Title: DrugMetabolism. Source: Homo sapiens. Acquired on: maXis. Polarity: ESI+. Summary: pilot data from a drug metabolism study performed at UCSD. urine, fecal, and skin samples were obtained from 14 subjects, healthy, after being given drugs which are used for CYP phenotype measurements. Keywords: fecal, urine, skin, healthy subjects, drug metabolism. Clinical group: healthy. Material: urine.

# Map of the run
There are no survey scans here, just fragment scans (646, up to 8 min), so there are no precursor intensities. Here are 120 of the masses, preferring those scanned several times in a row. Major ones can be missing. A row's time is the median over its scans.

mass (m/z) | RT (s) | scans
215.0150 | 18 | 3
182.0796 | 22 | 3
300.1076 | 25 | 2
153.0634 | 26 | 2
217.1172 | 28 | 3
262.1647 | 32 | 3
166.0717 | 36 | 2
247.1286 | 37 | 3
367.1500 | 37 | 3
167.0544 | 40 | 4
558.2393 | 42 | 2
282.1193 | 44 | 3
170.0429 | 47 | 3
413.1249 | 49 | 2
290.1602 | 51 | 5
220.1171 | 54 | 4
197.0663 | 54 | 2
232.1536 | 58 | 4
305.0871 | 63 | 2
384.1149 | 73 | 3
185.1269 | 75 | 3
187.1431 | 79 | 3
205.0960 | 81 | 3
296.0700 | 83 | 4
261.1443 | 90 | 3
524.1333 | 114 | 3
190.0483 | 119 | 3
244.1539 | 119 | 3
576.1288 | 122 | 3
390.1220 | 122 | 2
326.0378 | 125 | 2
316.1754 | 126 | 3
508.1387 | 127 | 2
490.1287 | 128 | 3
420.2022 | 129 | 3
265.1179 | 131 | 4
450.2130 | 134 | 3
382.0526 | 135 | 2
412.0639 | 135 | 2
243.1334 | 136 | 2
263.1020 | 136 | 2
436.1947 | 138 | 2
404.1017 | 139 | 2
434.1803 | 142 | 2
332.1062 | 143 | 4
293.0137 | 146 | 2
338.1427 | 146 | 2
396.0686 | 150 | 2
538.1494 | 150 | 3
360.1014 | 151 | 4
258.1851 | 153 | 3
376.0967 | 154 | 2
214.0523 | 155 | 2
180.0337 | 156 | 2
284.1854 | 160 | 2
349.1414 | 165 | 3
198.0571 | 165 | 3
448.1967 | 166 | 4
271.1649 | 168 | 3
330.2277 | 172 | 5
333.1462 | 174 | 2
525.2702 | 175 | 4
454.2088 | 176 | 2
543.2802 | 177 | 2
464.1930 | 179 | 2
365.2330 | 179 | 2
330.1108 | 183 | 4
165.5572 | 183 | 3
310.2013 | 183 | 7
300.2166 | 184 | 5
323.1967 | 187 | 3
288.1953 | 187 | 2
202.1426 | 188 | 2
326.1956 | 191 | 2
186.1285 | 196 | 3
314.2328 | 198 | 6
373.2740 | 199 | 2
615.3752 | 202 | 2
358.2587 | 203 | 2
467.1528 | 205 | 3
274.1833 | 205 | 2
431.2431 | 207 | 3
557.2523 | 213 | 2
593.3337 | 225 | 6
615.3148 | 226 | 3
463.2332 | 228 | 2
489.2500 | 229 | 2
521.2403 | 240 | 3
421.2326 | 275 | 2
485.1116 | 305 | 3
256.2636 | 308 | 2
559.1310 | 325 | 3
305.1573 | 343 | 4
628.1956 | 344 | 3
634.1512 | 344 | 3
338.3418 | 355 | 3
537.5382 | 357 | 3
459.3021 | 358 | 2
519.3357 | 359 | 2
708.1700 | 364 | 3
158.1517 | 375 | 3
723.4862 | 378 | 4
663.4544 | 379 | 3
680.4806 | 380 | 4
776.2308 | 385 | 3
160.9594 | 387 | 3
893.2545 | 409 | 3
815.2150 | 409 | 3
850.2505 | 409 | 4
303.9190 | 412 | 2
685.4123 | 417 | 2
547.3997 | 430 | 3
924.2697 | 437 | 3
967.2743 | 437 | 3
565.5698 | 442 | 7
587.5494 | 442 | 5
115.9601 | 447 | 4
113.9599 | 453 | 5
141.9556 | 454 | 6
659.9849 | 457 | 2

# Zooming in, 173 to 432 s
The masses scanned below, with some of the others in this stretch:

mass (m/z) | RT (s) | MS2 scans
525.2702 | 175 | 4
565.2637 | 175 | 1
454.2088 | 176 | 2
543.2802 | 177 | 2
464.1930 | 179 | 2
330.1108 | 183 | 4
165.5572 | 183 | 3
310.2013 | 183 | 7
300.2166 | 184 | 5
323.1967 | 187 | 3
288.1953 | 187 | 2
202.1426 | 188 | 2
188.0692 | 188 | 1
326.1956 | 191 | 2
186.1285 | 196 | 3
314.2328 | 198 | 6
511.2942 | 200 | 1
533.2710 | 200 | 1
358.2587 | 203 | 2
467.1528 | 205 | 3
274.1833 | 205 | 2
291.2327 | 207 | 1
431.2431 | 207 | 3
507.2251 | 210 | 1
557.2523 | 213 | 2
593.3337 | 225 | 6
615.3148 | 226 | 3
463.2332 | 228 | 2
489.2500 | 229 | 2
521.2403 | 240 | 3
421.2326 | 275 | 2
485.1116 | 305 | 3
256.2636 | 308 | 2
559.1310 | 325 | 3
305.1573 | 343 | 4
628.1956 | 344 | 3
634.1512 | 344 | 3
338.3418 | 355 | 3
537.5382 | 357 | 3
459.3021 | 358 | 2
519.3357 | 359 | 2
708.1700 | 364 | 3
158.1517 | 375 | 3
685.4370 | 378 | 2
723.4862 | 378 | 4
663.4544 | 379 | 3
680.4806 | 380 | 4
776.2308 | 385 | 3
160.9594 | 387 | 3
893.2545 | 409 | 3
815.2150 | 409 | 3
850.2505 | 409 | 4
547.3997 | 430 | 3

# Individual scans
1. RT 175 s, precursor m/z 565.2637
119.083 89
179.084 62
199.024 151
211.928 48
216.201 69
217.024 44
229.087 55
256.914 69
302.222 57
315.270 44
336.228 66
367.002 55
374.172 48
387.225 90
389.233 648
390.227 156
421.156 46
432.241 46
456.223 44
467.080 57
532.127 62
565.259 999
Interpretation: Tentative composition C27H42NaO11+. A better scan would help confirm this. Confidence 0.85.
Peaks:
- 179.084: C14H11+
- 199.024: C8H7O6+
- 229.087: C14H13O3+
- 315.270: C22H35O+
- 389.233: C23H33O5+
- 565.259: C27H42NaO11+ precursor

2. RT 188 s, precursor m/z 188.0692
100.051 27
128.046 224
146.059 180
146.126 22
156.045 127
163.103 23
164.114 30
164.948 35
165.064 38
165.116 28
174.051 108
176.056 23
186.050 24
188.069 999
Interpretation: Ion formula C11H10NO2+; adduct and structure open. A better scan would help confirm this.

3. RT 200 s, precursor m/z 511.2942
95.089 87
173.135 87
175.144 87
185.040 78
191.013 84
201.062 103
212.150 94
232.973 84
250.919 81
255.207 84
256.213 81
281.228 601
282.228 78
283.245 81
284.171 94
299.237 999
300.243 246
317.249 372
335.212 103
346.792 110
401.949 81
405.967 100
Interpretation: Tentative composition C27H43O9+. A better scan would help confirm this. Confidence 0.78.
Peaks:
- 255.207: C19H27+
- 299.237: C21H31O+
- 317.249: C21H33O2+
Chance of each structure for C27H42O9 [M+H]+:
- 10% 17alpha-hydroxypregnanolone glucuronide, CC(=O)C1(O)CCC2C3CCC4CC(OC5OC(C(=O)O)C(O)C(O)C5O)CCC4(C)C3CCC21C
- 90% other

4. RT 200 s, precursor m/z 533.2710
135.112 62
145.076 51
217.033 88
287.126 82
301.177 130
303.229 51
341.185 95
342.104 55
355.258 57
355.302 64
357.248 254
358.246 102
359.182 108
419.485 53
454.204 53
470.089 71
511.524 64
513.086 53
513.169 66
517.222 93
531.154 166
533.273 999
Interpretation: Tentative composition C27H42NaO9+. A better scan would help confirm this.

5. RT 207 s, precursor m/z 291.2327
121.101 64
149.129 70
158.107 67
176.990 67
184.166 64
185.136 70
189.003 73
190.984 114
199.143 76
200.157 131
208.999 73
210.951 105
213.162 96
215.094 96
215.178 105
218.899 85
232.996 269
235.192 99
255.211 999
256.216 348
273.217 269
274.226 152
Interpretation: Likely formula C19H30O2 ([M+H]+, ion C19H31O2+). Confidence 0.76.
Peaks:
- 121.101: C9H13+
- 213.162: C16H21+
- 215.178: C16H23+ (loss of C3H8O2)
- 255.211: C19H27+ (loss of 2 H2O)

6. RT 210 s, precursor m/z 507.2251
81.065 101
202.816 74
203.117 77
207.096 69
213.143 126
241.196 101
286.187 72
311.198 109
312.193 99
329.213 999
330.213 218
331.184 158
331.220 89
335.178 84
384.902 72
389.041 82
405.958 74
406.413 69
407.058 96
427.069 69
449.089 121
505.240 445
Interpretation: Tentative composition C26H35O10+. A better scan would help confirm this. Confidence 0.60.
Peaks:
- 241.196: C18H25+
- 311.198: C21H27O2+
- 329.213: C21H29O3+

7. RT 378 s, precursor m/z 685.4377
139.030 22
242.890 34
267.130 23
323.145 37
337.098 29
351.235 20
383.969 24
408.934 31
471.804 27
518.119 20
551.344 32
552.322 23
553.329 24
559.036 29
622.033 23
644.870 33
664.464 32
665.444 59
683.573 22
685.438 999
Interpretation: Ion formula C42H63NaO4P+; adduct and structure open. Another ion of the same compound would help confirm this.

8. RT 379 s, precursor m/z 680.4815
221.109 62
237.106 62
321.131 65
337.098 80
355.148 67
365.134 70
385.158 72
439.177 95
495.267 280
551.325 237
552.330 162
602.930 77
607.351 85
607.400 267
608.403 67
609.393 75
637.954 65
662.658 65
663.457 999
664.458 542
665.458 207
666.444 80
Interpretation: Tentative composition C42H67NO4P+. A better scan would help confirm this. Confidence 0.78.
Peaks:
- 385.158: C22H26O4P+
- 495.267: C30H40O4P+
- 551.325: C34H48O4P+
- 663.457: C42H64O4P+ (loss of NH3)

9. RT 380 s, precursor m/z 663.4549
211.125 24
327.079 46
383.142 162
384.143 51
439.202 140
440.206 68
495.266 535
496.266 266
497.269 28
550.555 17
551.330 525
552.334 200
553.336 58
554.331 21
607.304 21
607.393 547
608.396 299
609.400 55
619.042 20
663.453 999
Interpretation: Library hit: Tris(2,4-di-tert-butylphenyl)phosphate; C42H63O4P; [M+H]+; c1cc(OP(=O)(Oc2ccc(C(C)(C)C)cc2C(C)(C)C)Oc2ccc(C(C)(C)C)cc2C(C)(C)C)c(C(C)(C)C)cc1C(C)(C)C.
Peaks:
- 383.142: C22H24O4P+
- 439.202: C26H32O4P+
- 495.266: C30H40O4P+
- 551.330: C34H48O4P+
- 607.393: C38H56O4P+ (loss of C4H8)
- 663.453: C42H64O4P+ precursor

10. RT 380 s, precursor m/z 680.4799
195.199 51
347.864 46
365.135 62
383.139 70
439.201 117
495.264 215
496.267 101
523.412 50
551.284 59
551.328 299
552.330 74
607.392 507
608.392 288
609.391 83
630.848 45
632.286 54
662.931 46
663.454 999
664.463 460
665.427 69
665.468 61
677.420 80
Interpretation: Appears at about the same time as scan 9, and the two masses fit one molecule, C42H63O4P, as [M+H]+ there and [M+NH4]+ here. Tentatively Tris(2,4-di-tert-butylphenyl)phosphate, CC(C)(C)c1ccc(OP(=O)(Oc2ccc(C(C)(C)C)cc2C(C)(C)C)Oc2ccc(C(C)(C)C)cc2C(C)(C)C)c(C(C)(C)C)c1 (C42H63O4P, [M+NH4]+). Confidence 0.61.
Peaks:
- 383.139: C22H24O4P+
- 439.201: C26H32O4P+
- 495.264: C30H40O4P+
- 551.328: C34H48O4P+
- 607.392: C38H56O4P+ (loss of C4H11N)
- 663.454: C42H64O4P+ (loss of NH3)
Chance of each structure for C42H63O4P [M+NH4]+:
- 61% Tris(2,4-di-tert-butylphenyl)phosphate, CC(C)(C)c1ccc(OP(=O)(Oc2ccc(C(C)(C)C)cc2C(C)(C)C)Oc2ccc(C(C)(C)C)cc2C(C)(C)C)c(C(C)(C)C)c1
- 39% other

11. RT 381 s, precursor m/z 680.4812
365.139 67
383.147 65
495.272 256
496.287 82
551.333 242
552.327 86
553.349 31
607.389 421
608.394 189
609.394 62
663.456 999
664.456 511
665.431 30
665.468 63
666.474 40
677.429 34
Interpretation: Elutes with scan 9, and together they fit one molecule, C42H63O4P, as [M+H]+ there and [M+NH4]+ here. Tentatively Tris(2,4-di-tert-butylphenyl)phosphate, CC(C)(C)c1ccc(OP(=O)(Oc2ccc(C(C)(C)C)cc2C(C)(C)C)Oc2ccc(C(C)(C)C)cc2C(C)(C)C)c(C(C)(C)C)c1 (C42H63O4P, [M+NH4]+). Confidence 0.63.
Peaks:
- 552.327: C33H47NO4P+
- 607.389: C38H56O4P+ (loss of C4H11N)
- 663.456: C42H64O4P+ (loss of NH3)
Chance of each structure for C42H63O4P [M+NH4]+:
- 63% Tris(2,4-di-tert-butylphenyl)phosphate, CC(C)(C)c1ccc(OP(=O)(Oc2ccc(C(C)(C)C)cc2C(C)(C)C)Oc2ccc(C(C)(C)C)cc2C(C)(C)C)c(C(C)(C)C)c1
- 37% other

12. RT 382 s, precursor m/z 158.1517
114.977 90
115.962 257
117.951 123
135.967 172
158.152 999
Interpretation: Likely inorganic or metal-containing ion. A better scan would help confirm this. Confidence 0.75.

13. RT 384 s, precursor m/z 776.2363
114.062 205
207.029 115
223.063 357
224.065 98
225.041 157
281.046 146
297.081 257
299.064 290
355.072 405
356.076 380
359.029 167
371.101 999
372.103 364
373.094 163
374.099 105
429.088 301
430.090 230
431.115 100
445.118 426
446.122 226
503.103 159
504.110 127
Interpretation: Likely siloxane background ion. A better scan would help confirm this. Confidence 0.93.

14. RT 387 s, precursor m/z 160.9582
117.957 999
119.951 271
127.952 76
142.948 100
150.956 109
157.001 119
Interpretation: Likely inorganic or metal-containing ion. A better scan would help confirm this. Confidence 0.77.

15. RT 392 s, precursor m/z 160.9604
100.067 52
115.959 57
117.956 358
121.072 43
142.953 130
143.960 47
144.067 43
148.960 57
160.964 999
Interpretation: Likely inorganic or metal-containing ion. A better scan would help confirm this. Confidence 0.62.

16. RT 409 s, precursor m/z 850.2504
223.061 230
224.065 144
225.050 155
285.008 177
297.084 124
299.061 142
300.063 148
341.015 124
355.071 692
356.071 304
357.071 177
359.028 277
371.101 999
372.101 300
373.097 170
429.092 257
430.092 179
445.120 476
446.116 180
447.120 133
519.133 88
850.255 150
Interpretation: Likely siloxane background ion. Confidence 0.95.

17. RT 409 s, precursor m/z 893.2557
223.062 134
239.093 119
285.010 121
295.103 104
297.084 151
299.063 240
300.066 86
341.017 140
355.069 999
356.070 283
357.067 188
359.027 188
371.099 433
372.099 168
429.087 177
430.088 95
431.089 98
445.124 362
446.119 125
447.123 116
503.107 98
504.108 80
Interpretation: Likely siloxane background ion. A better scan would help confirm this. Confidence 0.93.

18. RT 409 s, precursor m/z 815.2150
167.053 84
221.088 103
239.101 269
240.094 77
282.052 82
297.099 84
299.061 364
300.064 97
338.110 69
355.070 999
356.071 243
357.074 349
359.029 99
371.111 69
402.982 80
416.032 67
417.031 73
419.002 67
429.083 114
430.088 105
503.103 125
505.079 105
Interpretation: Likely siloxane background ion. A better scan would help confirm this. Confidence 0.93.

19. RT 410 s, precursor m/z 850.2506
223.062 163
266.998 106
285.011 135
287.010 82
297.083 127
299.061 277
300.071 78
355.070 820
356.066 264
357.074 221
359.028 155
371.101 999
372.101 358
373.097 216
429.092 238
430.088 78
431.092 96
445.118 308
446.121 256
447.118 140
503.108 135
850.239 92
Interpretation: Likely siloxane background ion. A better scan would help confirm this. Confidence 0.93.

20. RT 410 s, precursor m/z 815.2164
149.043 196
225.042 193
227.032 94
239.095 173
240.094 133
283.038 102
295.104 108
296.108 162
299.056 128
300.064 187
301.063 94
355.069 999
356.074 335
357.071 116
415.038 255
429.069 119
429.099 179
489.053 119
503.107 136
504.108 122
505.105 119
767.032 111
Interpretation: Likely siloxane background ion. A better scan would help confirm this. Confidence 0.93.

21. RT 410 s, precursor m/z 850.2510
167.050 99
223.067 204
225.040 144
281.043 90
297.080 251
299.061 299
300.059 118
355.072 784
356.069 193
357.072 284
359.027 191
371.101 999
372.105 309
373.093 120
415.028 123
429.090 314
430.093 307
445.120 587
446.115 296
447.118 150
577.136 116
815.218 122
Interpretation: Likely siloxane background ion. A better scan would help confirm this. Confidence 0.93.

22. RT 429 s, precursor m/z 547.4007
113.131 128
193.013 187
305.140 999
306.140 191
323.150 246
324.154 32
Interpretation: Ion formula C33H55O6+; adduct and structure open.

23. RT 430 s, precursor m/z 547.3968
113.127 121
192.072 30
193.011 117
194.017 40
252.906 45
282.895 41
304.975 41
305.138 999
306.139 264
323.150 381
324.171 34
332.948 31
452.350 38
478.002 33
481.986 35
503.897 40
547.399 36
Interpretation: Likely formula C33H54O6 ([M+H]+, ion C33H55O6+). A better scan would help confirm this. Confidence 0.91.
Peaks:
- 193.011: C9H5O5+
- 305.138: C17H21O5+
- 323.150: C17H23O6+
- 547.399: C33H55O6+ precursor
Chance of each structure for C33H54O6 [M+H]+:
- 20% Tris(2-ethylhexyl)trimellitate, CCCCC(CC)COC(=O)c1ccc(C(=O)OCC(CC)CCCC)c(C(=O)OCC(CC)CCCC)c1
- 17% trioctyl benzene-1,2,4-tricarboxylate, CCCCCCCCOC(=O)c1ccc(C(=O)OCCCCCCCC)c(C(=O)OCCCCCCCC)c1
- 3% CCCCCC(C)COC(=O)c1ccc(C(=O)OCCC(C)CCCC)c(C(=O)OCCCCC(C)CC)c1
- 3% trioctan-2-yl benzene-1,2,4-tricarboxylate, CCCCCCC(C)OC(=O)c1ccc(C(=O)OC(C)CCCCCC)c(C(=O)OC(C)CCCCCC)c1
- 57% other

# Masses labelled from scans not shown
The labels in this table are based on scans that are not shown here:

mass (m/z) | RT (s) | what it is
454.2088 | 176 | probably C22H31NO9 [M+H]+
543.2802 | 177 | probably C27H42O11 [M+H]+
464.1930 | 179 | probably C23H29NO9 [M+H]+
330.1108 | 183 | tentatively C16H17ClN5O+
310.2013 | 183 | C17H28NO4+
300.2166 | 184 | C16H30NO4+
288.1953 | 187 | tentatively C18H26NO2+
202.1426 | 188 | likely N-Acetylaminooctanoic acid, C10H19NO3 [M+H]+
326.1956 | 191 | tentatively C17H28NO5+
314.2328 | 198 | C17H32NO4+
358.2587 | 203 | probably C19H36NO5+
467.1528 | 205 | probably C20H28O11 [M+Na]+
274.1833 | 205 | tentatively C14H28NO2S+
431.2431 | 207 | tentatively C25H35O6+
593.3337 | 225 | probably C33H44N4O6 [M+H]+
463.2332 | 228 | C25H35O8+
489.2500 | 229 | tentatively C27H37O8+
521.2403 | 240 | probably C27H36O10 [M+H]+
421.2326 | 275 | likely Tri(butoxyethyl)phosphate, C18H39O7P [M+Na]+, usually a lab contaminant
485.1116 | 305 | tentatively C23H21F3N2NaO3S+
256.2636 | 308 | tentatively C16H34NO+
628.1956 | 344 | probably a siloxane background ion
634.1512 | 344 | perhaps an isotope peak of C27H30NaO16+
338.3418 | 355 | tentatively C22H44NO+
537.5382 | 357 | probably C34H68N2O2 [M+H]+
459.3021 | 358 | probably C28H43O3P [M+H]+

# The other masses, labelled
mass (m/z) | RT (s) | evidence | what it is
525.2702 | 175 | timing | probably [M+H-H2O]+ of the molecule that gives 543.2802 (C27H42O11)
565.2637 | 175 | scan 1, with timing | probably [M+Na]+ of the molecule that gives 543.2802 (C27H42O11)
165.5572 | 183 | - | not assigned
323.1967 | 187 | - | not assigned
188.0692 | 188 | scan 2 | probably C11H10NO2+
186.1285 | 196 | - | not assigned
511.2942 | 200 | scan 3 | tentatively C27H43O9+
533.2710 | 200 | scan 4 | tentatively C27H42NaO9+
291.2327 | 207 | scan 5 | probably C19H30O2 [M+H]+
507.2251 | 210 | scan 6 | tentatively C26H35O10+
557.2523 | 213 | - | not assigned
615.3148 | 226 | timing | probably [M+Na]+ of the molecule that gives 593.3337 (C33H44N4O6)
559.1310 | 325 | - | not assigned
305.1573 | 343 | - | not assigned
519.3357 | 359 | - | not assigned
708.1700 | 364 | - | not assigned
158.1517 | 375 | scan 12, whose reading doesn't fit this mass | not assigned
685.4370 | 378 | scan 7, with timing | probably [M+Na]+ of the molecule that gives 663.4544 (putatively Tris(2,4-di-tert-butylphenyl)phosphate), usually a lab contaminant
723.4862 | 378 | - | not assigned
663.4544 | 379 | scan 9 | putatively Tris(2,4-di-tert-butylphenyl)phosphate, C42H63O4P [M+H]+, usually a lab contaminant
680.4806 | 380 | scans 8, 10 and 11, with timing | probably [M+NH4]+ of the molecule that gives 663.4544 (putatively Tris(2,4-di-tert-butylphenyl)phosphate), usually a lab contaminant
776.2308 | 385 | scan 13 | probably a siloxane background ion
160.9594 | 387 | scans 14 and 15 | probably an inorganic or metal-containing ion
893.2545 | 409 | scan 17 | probably a siloxane background ion
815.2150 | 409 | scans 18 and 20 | probably a siloxane background ion
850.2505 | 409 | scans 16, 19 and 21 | probably a siloxane background ion
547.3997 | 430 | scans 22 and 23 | probably C33H54O6 [M+H]+

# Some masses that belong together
- At 177 s, 3 masses probably come from one molecule, C27H42O11: 543.2802 [M+H]+, 565.2637 [M+Na]+ and 525.2702 [M+H-H2O]+.
- At 225 s, 2 masses probably come from one molecule, C33H44N4O6: 593.3337 [M+H]+ and 615.3148 [M+Na]+.
- At 379 s, 3 masses probably come from one molecule, putatively Tris(2,4-di-tert-butylphenyl)phosphate (C42H63O4P), usually a lab contaminant: 663.4544 [M+H]+, 685.4370 [M+Na]+ and 680.4806 [M+NH4]+.